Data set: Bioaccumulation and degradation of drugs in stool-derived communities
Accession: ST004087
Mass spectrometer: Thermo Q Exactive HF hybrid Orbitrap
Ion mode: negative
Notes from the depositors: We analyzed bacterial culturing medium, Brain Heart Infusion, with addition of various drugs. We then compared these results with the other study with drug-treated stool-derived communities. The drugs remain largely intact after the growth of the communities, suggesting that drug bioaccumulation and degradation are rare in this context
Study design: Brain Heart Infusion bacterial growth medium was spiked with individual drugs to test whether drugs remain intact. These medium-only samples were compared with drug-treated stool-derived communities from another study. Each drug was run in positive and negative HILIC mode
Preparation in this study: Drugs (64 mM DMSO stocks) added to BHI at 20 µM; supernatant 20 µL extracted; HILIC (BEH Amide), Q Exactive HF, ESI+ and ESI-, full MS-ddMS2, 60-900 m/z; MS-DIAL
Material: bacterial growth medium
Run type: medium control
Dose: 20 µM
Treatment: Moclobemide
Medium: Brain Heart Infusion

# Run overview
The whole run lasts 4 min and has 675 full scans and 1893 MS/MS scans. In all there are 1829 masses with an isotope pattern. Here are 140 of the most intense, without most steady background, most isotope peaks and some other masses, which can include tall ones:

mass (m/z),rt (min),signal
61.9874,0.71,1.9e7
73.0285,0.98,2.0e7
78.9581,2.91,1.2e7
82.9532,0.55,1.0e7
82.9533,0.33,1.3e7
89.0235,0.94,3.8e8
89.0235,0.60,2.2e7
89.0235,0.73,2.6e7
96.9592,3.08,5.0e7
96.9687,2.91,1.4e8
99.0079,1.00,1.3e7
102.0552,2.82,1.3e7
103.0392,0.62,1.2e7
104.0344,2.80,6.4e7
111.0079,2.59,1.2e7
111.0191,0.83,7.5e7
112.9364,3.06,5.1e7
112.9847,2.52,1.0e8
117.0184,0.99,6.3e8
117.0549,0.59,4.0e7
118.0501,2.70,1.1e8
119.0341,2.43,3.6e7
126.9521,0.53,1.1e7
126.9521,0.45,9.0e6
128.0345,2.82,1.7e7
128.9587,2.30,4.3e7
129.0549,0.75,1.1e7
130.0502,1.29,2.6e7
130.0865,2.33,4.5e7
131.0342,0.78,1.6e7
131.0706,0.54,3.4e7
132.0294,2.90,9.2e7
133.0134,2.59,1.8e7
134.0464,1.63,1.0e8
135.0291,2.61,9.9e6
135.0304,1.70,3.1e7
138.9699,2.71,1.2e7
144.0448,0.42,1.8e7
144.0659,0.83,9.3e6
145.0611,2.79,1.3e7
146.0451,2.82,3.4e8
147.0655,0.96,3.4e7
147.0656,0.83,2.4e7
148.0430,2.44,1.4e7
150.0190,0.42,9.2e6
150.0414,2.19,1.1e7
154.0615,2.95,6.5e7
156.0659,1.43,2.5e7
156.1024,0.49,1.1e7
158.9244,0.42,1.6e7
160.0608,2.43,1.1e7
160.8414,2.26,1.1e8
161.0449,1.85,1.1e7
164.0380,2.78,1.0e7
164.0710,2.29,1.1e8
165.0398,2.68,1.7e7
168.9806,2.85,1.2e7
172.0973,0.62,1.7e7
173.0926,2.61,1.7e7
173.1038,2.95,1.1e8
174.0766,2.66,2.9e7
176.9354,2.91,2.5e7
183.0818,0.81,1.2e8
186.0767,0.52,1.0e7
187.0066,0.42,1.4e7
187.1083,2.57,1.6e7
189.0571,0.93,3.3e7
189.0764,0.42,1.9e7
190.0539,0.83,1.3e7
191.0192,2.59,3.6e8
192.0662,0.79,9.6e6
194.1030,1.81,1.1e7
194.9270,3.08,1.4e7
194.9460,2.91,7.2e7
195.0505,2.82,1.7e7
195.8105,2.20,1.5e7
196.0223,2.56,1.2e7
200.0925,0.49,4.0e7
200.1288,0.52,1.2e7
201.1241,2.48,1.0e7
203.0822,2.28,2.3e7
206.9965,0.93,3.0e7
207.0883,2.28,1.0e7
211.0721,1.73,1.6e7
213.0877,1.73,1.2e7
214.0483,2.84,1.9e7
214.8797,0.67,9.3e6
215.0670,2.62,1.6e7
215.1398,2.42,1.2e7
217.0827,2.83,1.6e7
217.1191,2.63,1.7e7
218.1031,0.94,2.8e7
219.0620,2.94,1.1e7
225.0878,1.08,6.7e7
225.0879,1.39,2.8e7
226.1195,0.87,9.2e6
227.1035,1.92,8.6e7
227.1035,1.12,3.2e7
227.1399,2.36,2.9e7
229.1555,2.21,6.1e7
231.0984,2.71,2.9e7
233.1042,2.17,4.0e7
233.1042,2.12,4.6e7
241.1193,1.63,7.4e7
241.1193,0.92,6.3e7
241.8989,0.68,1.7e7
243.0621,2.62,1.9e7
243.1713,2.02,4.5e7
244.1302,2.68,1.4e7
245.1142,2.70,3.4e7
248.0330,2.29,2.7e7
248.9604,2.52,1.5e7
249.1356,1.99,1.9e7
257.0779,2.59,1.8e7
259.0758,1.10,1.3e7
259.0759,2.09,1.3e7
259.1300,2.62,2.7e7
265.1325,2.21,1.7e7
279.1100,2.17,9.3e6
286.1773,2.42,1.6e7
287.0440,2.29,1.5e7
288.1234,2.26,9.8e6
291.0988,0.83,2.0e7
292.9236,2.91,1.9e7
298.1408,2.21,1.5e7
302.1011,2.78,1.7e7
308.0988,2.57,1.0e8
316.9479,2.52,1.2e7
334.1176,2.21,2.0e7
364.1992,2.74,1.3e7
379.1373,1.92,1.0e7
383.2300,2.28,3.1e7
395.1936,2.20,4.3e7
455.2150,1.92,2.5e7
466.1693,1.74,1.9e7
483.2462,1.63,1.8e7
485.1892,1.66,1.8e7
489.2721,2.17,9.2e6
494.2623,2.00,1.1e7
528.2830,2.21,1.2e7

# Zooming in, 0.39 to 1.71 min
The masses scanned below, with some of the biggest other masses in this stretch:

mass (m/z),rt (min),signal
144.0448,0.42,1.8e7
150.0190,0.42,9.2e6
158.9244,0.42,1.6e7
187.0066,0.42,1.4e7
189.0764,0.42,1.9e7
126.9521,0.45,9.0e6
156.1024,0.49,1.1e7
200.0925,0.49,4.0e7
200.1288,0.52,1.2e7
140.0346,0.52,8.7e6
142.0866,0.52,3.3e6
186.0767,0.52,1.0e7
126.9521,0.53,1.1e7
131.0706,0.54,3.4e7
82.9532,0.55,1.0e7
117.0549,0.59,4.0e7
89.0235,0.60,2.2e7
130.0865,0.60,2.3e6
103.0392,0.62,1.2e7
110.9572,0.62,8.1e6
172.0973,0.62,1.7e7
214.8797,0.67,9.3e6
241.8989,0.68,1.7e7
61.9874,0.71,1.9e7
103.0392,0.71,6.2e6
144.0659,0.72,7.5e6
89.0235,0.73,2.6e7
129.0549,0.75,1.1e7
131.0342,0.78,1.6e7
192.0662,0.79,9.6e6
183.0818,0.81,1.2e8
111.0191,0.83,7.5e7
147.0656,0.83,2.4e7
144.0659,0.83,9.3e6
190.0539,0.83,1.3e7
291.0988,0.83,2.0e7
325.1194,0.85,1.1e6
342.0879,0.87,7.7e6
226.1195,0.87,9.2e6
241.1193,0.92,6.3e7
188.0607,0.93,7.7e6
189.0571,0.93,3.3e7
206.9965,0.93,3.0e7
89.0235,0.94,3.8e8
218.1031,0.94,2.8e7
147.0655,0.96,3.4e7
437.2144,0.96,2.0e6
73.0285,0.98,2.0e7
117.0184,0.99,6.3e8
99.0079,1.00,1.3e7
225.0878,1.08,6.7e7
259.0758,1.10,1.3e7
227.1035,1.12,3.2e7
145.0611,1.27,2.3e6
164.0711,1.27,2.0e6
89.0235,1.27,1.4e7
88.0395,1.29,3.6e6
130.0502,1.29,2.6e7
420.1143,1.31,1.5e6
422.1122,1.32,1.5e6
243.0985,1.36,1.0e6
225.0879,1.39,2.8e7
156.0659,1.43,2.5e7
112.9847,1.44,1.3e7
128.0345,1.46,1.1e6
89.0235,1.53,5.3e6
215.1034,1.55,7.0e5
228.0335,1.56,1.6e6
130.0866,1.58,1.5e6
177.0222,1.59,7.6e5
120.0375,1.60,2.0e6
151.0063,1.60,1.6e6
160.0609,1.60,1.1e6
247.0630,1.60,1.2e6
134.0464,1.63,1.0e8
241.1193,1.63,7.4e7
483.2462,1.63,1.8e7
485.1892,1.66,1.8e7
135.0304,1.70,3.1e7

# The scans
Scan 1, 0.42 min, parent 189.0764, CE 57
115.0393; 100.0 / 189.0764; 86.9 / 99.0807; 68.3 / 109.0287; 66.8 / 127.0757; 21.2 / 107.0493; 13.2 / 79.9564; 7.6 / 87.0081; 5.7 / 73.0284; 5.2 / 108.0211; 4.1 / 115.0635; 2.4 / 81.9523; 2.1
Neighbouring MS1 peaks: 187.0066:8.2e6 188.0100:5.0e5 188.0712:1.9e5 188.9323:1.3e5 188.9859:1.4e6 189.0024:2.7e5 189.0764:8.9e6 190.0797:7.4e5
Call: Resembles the [M-H]- spectrum of 2-Isopropylmalic acid (CC(C)C(O)(CC(=O)O)C(=O)O, m/z 175.0612); the precursor differs by +CH2. Ion C8H13O5-, neutral C8H14O5. The link is tentative.
Peak assignments:
  73.0284 = C3H5O2-
  99.0807 = C6H11O- loss of C2H2O4
  115.0393 = C5H7O3- loss of C3H6O2
  127.0757 = C7H11O2- loss of CH2O3
  189.0764 = precursor

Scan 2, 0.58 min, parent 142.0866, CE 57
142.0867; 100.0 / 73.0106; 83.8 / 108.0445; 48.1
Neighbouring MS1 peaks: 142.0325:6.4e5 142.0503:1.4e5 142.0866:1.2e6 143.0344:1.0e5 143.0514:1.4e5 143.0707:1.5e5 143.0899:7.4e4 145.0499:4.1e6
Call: Composition C7H12NO2-; not identified further. This scan alone may not settle the call.

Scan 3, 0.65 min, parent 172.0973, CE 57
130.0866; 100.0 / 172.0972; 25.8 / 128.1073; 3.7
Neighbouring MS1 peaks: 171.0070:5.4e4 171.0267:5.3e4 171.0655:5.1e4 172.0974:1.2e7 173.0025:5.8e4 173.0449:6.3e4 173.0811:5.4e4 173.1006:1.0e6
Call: Composition C8H14NO3-; not identified further. Confidence 1.00. Class: Carboxylic acids and derivatives.
Peak assignments:
  130.0866 = C6H12NO2- loss of C2H2O
  172.0972 = precursor

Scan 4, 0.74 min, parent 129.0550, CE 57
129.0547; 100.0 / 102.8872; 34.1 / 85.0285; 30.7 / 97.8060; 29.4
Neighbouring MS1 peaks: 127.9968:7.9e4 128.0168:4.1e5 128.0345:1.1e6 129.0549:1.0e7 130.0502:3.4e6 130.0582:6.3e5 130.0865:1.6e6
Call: Composition C6H9O3-; not identified further. This scan alone may not settle the call.

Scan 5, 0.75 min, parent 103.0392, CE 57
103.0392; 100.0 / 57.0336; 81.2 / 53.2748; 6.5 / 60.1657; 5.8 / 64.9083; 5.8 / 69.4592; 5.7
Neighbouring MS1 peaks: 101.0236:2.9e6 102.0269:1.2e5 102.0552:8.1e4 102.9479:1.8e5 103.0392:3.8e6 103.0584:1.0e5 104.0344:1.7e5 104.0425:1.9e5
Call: Composition C4H7O3-; not identified further. This scan alone may not settle the call. Confidence 0.95.
Peak assignments:
  57.0336 = C3H5O- loss of CH2O2
  103.0392 = precursor

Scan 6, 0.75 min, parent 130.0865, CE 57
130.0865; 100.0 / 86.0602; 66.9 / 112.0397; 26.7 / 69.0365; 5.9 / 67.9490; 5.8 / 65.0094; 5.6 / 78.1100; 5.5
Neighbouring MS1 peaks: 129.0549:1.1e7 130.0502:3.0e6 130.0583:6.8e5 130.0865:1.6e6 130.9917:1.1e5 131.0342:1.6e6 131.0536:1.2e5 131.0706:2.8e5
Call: Ion C6H12NO2-, likely [M-H]- of C6H13NO2; structure open. Confidence 0.91. Class: Carboxylic acids and derivatives. This scan alone may not settle the call. The spectrum may be mixed.
Peak assignments:
  86.0602 = C4H8NO- loss of C2H4O
  130.0865 = precursor

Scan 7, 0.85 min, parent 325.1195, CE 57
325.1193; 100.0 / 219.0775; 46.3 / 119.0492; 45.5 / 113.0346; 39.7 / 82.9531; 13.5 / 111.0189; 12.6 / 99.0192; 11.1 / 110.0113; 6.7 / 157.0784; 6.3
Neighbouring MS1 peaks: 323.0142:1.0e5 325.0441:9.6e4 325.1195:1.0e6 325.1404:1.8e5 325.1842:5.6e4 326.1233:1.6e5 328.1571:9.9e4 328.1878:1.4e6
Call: Composition C18H17N2O4-; not identified further. Confidence 1.00. Class: Carboxylic acids and derivatives.
Peak assignments:
  99.0192 = C3H3N2O2-
  111.0189 = C4H3N2O2-
  113.0346 = C4H5N2O2-
  119.0492 = C8H7O-
  219.0775 = C11H11N2O3-
  325.1193 = precursor

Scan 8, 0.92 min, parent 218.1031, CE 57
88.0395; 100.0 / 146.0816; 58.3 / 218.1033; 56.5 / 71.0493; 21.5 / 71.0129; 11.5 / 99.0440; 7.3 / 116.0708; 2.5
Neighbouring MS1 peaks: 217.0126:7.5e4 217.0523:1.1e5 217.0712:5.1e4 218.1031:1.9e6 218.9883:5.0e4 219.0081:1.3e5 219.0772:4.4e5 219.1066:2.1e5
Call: pantothenic acid, C9H17NO5, [M-H]-, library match (level 2). SMILES CC(C)(CO)C(O)C(=O)NCCC(=O)O.
Peak assignments:
  71.0129 = C3H3O2-
  71.0493 = C4H7O- from *C(C)(C)CO
  88.0395 = C3H6NO2-
  99.0440 = C5H7O2-
  116.0708 = C5H10NO2-
  146.0816 = C6H12NO3- from *NC(=O)C(O)C(C)(C)CO
  218.1033 = precursor

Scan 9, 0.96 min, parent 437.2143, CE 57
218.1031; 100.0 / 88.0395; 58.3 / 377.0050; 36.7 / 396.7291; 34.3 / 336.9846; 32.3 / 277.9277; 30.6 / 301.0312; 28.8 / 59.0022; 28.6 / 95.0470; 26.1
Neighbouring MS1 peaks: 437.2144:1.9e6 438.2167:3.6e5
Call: Appears at about the same time as scan 8, and the two masses fit one molecule, C9H17NO5, as [M-H]- there and [2M-H]- here. C9H17NO5, seen as [2M-H]-; assigned to pantothenic acid, CC(C)(CO)C(O)C(=O)NCCC(=O)O. Confidence 0.90. Class: Organooxygen compounds. Another ion of the same compound would help confirm this.
Peak assignments:
  88.0395 = C3H6NO2-
  218.1031 = C9H16NO5-

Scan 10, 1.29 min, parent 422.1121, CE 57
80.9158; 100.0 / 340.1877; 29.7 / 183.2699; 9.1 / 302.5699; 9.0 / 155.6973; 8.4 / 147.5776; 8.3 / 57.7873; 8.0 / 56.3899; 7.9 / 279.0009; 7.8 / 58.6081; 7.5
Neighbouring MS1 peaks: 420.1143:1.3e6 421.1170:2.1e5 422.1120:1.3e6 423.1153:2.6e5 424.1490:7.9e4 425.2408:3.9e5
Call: Tentative composition C17H23BrN7O-. What was isolated is the M+2 isotope of that ion.

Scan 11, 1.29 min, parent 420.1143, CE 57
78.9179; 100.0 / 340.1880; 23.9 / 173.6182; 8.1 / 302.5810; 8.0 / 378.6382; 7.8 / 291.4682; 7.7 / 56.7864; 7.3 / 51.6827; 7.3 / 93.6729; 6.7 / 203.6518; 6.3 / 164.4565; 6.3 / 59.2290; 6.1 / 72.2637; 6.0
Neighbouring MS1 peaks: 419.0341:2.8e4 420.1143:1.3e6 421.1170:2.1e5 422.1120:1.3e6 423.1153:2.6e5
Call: Tentative composition C17H23BrN7O-. This scan alone may not settle the call. Confidence 0.80.
Peak assignments:
  78.9179 = Br-
  340.1880 = C17H22N7O- loss of HBr

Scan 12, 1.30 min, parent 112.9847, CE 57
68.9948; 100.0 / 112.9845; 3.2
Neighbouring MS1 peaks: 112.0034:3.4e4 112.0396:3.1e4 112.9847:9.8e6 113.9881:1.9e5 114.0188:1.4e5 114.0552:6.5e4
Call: Likely Trifluoroacetic acid, O=C(O)C(F)(F)F (C2HF3O2, [M-H]-). This scan alone may not settle the call. Confidence 0.77.
Peak assignments:
  68.9948 = CF3- loss of CO2
  112.9845 = precursor
Candidates for C2HF3O2 [M-H]-, with the chance of each:
  Trifluoroacetic acid, O=C(O)C(F)(F)F, p=0.77
  other, p=0.23

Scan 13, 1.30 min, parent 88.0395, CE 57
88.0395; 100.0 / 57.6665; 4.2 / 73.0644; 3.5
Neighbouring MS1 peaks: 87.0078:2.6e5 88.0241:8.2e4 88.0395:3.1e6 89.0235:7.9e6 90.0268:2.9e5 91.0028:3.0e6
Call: Tentative composition C3H6NO2-. Possibly formed in the source.

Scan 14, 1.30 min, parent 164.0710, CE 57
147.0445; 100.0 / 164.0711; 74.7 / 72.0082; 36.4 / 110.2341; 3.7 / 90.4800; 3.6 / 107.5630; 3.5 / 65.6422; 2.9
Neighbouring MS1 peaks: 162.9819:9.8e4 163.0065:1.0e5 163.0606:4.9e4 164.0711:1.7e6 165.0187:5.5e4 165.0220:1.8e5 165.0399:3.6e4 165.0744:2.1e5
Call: C9H11NO2, seen as [M-H]-; assigned to Phenylalanine, NC(Cc1ccccc1)C(=O)O. Confidence 0.97. Class: Carboxylic acids and derivatives.
Peak assignments:
  72.0082 = C2H2NO2- loss of C7H8
  147.0445 = C9H7O2- loss of NH3
  164.0711 = precursor
Candidates for C9H11NO2 [M-H]-, with the chance of each:
  Phenylalanine, NC(Cc1ccccc1)C(=O)O, p=0.97
  other, p=0.03

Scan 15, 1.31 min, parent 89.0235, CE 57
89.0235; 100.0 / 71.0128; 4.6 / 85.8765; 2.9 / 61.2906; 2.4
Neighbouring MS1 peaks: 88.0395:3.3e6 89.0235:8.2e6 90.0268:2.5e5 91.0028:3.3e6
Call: Composition C3H5O3-; not identified further. This scan alone may not settle the call.

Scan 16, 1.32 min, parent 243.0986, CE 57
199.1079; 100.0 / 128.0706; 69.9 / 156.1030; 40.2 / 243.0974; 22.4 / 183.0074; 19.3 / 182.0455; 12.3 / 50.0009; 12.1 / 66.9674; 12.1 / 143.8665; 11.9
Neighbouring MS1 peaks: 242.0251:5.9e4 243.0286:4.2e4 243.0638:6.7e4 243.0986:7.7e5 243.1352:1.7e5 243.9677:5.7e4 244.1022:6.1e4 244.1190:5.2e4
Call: Tentative composition C10H15N2O5-. Confidence 0.74. Class: Carboxylic acids and derivatives.
Peak assignments:
  128.0706 = C6H10NO2-
  156.1030 = C8H14NO2- loss of C2HNO3
  182.0455 = C8H8NO4- loss of C2H7NO
  199.1079 = C9H15N2O3- loss of CO2
  243.0974 = precursor

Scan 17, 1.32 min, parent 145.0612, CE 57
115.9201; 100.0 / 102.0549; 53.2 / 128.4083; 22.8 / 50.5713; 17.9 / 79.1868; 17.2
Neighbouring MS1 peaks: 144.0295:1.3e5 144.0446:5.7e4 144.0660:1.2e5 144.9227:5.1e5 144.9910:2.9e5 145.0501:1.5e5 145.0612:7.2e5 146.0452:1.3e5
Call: Ion C5H9N2O3-, likely [M-H]- of C5H10N2O3; structure open. Some main peaks are unassigned, so the spectrum may be mixed. The spectrum may be mixed.

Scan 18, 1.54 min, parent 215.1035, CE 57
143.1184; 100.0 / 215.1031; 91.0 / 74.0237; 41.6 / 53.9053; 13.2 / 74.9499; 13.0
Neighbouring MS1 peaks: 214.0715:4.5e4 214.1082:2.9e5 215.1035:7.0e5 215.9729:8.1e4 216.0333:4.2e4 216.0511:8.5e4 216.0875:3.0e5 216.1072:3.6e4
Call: Tentative composition C9H15N2O4-. Confidence 0.63. Class: Carboxylic acids and derivatives.
Peak assignments:
  74.0237 = C2H4NO2-
  143.1184 = C7H15N2O- loss of C2O3
  215.1031 = precursor

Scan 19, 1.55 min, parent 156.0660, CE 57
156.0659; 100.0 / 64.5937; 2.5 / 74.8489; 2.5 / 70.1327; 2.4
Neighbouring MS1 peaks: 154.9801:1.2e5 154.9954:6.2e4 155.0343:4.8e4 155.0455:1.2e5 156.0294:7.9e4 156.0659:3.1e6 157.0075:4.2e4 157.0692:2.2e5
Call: Tentative composition C7H10NO3-. This scan alone may not settle the call.

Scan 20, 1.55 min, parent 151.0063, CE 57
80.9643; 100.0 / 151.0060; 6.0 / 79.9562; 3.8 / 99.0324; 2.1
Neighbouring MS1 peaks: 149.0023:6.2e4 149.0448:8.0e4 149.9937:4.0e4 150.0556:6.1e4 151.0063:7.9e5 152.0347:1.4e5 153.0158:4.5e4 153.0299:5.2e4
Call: Ion C4H7O4S-, likely [M-H]- of C4H8O4S; structure open. Confidence 0.86.
Peak assignments:
  80.9643 = HO3S- loss of C4H6O
  151.0060 = precursor
Candidates for C4H8O4S [M-H]-, with the chance of each:
  3-oxobutane-1-sulfonic acid, CC(=O)CCS(=O)(=O)O, p=0.07
  C=C(CO)CS(=O)(=O)O (in silico), p=0.03
  other, p=0.90

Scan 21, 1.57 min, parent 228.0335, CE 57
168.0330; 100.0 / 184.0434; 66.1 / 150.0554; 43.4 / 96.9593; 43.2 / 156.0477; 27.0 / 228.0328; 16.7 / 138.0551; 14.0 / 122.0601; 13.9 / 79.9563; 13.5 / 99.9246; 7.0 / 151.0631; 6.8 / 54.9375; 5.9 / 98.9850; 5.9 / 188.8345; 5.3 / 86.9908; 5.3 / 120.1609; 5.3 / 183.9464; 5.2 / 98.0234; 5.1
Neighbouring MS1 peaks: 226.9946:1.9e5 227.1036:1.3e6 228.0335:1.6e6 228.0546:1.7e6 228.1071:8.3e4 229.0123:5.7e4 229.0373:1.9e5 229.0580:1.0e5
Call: Ion C9H10NO4S-, likely [M-H]- of C9H11NO4S; structure open. Confidence 0.74. The spectrum may be mixed.
Peak assignments:
  86.9908 = C3H3OS-
  96.9593 = HO4S-
  98.0234 = C4H4NO2-
  122.0601 = C7H8NO-
  138.0551 = C7H8NO2- loss of C2H2O2S
  150.0554 = C8H8NO2- loss of CH2O2S
  156.0477 = C7H10NOS- loss of C2O3
  184.0434 = C8H10NO2S- loss of CO2
  228.0328 = precursor

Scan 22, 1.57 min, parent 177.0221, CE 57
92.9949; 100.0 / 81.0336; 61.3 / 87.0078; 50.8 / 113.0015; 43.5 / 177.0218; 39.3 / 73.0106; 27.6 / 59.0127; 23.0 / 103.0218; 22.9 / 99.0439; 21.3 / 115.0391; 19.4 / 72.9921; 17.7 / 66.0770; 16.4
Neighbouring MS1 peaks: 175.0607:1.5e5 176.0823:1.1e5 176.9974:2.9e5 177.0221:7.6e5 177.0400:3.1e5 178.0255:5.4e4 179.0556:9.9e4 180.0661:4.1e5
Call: Tentative composition C6H9O4S-. Confidence 0.57.
Peak assignments:
  59.0127 = C2H3O2-
  72.9921 = C2HO3-
  73.0106 = C3H5S-
  81.0336 = C5H5O- loss of CH4O3S
  87.0078 = C3H3O3- loss of C3H6OS
  99.0439 = C5H7O2- loss of CH2O2S
  103.0218 = C4H7OS- loss of C2H2O3
  115.0391 = C5H7O3- loss of CH2OS
  177.0218 = precursor

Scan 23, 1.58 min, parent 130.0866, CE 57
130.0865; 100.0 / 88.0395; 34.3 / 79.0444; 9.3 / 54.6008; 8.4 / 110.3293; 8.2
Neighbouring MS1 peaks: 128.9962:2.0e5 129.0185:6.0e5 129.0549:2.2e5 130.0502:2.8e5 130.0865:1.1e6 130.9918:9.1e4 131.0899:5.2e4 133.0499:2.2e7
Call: Ion C6H12NO2-, likely [M-H]- of C6H13NO2; structure open. This scan alone may not settle the call. Confidence 0.86.
Peak assignments:
  88.0395 = C3H6NO2- loss of C3H6
  130.0865 = precursor
Candidates for C6H13NO2 [M-H]-, with the chance of each:
  Isoleucine, CCC(C)C(N)C(=O)O, p=0.27
  other, p=0.73

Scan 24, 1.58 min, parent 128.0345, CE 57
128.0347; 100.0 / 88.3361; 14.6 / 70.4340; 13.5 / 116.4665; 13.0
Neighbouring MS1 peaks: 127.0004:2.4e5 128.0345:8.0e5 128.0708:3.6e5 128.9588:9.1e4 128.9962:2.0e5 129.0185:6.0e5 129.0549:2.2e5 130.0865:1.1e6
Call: Tentative composition C5H6NO3-. This scan alone may not settle the call.

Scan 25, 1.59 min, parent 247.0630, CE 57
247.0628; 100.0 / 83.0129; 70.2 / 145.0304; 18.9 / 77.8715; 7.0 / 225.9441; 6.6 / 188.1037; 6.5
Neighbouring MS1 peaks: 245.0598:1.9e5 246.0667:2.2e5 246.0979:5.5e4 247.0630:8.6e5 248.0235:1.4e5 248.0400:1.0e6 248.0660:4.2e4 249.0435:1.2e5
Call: Ranked ion formulas (unconfirmed): C10H15O5S- 0.23. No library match.

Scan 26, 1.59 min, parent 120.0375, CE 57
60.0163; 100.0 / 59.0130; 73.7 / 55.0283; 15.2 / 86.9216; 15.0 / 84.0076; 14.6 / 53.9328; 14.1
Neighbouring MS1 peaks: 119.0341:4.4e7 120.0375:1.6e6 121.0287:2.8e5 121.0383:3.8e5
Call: Tentative composition C4H7O4-. What was isolated is the M+1 isotope of that ion.

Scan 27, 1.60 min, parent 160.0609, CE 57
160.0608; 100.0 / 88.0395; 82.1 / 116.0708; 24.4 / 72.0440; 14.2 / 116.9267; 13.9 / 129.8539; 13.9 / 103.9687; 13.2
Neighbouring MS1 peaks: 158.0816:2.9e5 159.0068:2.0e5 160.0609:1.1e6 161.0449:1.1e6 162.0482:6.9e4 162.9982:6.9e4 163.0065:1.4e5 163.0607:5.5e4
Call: Likely 2-(2-hydroxypropanoylamino)propanoic acid, CC(O)C(=O)NC(C)C(=O)O (C6H11NO4, [M-H]-). Confidence 0.71. Class: Carboxylic acids and derivatives.
Peak assignments:
  72.0440 = C3H6NO- loss of C3H4O3
  88.0395 = C3H6NO2- loss of C3H4O2
  116.0708 = C5H10NO2- loss of CO2
  160.0608 = precursor
Candidates for C6H11NO4 [M-H]-, with the chance of each:
  2-(2-hydroxypropanoylamino)propanoic acid, CC(O)C(=O)NC(C)C(=O)O, p=0.71
  other, p=0.29

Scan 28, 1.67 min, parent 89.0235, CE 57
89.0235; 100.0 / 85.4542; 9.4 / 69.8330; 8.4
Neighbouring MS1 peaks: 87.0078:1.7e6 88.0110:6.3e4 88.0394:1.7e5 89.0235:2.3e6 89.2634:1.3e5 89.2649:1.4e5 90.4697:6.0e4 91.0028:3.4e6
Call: Composition C3H5O3-; not identified further. This scan alone may not settle the call.

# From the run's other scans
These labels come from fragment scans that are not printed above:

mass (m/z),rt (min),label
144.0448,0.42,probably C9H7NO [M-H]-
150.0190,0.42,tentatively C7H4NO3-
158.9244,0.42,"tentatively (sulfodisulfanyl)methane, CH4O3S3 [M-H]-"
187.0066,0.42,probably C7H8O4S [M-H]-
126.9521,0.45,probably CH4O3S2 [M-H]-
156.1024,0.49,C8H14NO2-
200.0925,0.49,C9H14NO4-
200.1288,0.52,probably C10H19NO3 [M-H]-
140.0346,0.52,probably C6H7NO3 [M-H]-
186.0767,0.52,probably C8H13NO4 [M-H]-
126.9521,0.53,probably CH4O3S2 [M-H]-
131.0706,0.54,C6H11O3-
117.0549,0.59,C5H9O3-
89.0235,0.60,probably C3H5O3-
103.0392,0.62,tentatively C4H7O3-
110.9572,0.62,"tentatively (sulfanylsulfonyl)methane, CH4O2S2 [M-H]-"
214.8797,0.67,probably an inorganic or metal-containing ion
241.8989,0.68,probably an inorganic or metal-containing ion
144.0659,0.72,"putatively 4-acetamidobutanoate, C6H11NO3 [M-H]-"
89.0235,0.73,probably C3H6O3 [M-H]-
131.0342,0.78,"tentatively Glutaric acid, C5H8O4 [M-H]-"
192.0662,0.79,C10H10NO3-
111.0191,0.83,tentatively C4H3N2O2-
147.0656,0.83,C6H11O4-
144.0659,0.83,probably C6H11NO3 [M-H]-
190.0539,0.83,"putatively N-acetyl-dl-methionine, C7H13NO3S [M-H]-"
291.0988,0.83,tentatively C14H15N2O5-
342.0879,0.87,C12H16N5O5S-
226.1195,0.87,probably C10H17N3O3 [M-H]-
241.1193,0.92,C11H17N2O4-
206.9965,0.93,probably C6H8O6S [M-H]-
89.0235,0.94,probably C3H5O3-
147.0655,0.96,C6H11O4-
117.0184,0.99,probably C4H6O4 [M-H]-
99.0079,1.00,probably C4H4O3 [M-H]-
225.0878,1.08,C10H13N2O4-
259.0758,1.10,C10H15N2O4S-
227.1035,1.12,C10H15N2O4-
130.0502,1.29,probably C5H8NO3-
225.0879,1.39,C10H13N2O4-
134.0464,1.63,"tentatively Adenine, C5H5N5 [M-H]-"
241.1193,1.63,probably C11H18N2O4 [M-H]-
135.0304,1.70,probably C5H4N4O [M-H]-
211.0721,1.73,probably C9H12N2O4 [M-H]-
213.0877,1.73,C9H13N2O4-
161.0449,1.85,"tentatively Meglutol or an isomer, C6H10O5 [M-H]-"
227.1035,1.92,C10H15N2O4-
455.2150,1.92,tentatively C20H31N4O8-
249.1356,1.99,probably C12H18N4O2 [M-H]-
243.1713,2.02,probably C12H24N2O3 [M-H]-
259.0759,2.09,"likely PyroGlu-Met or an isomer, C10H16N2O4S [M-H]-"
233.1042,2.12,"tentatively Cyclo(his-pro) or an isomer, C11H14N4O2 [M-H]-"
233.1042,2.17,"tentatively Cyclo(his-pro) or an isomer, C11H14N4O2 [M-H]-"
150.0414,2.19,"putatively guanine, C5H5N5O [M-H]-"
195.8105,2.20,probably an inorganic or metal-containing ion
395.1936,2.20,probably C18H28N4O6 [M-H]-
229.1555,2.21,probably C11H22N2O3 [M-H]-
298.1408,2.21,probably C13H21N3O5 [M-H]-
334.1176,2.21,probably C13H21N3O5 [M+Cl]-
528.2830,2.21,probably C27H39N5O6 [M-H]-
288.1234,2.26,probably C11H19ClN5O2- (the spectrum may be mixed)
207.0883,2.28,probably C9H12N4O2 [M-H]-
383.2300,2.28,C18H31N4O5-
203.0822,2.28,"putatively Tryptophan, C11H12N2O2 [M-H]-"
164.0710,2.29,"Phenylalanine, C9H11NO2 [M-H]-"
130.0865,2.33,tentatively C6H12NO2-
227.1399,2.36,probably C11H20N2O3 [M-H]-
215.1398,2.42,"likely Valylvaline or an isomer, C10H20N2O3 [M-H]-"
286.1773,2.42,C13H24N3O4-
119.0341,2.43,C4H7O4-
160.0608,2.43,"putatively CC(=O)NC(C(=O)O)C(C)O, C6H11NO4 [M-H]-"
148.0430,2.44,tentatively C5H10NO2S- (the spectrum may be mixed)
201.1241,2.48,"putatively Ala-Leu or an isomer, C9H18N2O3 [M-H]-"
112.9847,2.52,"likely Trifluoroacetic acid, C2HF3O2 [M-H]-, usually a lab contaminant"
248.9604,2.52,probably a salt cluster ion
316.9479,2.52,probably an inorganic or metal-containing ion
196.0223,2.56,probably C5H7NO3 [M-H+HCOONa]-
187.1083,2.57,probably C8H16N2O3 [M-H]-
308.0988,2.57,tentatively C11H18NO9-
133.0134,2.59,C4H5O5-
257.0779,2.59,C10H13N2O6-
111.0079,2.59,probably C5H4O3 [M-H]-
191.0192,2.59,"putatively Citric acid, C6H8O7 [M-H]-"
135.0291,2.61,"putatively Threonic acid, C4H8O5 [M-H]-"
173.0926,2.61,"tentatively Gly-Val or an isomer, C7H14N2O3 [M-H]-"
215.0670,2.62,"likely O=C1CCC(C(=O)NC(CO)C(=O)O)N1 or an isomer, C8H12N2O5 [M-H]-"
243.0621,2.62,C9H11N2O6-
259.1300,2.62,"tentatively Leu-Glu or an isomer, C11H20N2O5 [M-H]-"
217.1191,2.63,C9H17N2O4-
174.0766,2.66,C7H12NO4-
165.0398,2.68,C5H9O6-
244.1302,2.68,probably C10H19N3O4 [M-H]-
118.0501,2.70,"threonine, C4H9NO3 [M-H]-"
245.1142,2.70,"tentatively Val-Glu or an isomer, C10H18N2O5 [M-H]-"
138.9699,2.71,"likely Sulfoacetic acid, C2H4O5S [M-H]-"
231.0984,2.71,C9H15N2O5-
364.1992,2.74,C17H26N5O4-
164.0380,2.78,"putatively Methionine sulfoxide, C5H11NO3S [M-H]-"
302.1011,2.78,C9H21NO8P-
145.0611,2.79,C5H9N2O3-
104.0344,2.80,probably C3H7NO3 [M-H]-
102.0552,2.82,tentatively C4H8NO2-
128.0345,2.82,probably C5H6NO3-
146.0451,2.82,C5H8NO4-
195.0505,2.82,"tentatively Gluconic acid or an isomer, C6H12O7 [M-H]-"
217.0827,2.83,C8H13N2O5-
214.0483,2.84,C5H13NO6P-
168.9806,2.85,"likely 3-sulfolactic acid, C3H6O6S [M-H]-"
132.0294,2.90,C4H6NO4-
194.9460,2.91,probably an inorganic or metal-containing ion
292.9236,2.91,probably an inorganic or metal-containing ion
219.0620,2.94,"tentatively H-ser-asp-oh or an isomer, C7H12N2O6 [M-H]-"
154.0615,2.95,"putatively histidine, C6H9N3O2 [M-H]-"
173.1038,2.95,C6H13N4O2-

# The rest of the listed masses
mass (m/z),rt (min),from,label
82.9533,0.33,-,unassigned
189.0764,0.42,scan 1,probably C8H14O5 [M-H]-
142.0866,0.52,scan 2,probably C7H12NO2-
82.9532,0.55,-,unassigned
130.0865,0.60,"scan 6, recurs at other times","probably C6H13NO2 [M-H]- (the spectrum may be mixed) (perhaps background, or a peak's tail)"
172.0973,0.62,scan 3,C8H14NO3-
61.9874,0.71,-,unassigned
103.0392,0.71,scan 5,probably C4H7O3-
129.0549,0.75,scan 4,probably C6H9O3-
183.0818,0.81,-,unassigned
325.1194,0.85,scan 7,C18H17N2O4-
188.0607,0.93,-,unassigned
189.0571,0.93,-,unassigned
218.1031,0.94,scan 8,"putatively pantothenic acid, C9H17NO5 [M-H]-"
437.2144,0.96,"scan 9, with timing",probably [2M-H]- of the molecule that gives 218.1031 (putatively pantothenic acid)
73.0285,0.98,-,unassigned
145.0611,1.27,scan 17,probably C5H10N2O3 [M-H]- (the spectrum may be mixed)
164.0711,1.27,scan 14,"Phenylalanine, C9H11NO2 [M-H]-"
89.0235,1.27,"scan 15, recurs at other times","probably C3H5O3- (perhaps background, or a peak's tail)"
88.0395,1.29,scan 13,tentatively C3H6NO2-
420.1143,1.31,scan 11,tentatively C17H23BrN7O-
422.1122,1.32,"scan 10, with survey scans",probably an isotope peak of 420.1143
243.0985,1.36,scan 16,tentatively C10H15N2O5-
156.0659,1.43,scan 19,tentatively C7H10NO3-
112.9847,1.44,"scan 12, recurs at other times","likely Trifluoroacetic acid, C2HF3O2 [M-H]-, usually a lab contaminant (perhaps background, or a peak's tail)"
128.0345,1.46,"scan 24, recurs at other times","tentatively C5H6NO3- (perhaps background, or a peak's tail)"
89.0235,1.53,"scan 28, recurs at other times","probably C3H5O3- (perhaps background, or a peak's tail)"
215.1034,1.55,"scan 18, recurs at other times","tentatively C9H15N2O4- (perhaps background, or a peak's tail)"
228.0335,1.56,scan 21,probably C9H11NO4S [M-H]- (the spectrum may be mixed)
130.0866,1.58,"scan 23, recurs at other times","probably C6H13NO2 [M-H]- (perhaps background, or a peak's tail)"
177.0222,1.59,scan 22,tentatively C6H9O4S-
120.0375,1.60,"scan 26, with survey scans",probably an isotope peak of 119.0341
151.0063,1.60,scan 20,probably C4H8O4S [M-H]-
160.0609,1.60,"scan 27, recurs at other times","likely 2-(2-hydroxypropanoylamino)propanoic acid, C6H11NO4 [M-H]- (perhaps background, or a peak's tail)"
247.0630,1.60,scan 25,unassigned
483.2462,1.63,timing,probably [2M-H]- of the molecule that gives 241.1193 (C11H18N2O4)
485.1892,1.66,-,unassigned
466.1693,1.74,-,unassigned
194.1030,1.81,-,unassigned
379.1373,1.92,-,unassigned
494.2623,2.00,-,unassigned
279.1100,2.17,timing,probably [M+HCOO]- of the molecule that gives 233.1042 (tentatively Cyclo(his-pro) or an isomer)
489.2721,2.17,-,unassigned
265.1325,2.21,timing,probably [M+Cl]- of the molecule that gives 229.1555 (C11H22N2O3)
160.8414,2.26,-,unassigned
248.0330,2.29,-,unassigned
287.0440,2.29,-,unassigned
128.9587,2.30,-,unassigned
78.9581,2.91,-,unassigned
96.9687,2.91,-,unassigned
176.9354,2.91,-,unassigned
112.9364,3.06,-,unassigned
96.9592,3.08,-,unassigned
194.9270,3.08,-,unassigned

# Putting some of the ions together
- At 0.94 min, 2 masses probably come from one molecule, putatively pantothenic acid (C9H17NO5): 218.1031 [M-H]- and 437.2144 [2M-H]-.
- At 1.63 min, 2 masses probably come from one molecule, C11H18N2O4: 241.1193 [M-H]- and 483.2462 [2M-H]-.
- At 2.17 min, 2 masses probably come from one molecule, tentatively Cyclo(his-pro) or an isomer (C11H14N4O2): 233.1042 [M-H]- and 279.1100 [M+HCOO]-.
- At 2.21 min, 2 masses probably come from one molecule, C11H22N2O3: 229.1555 [M-H]- and 265.1325 [M+Cl]-.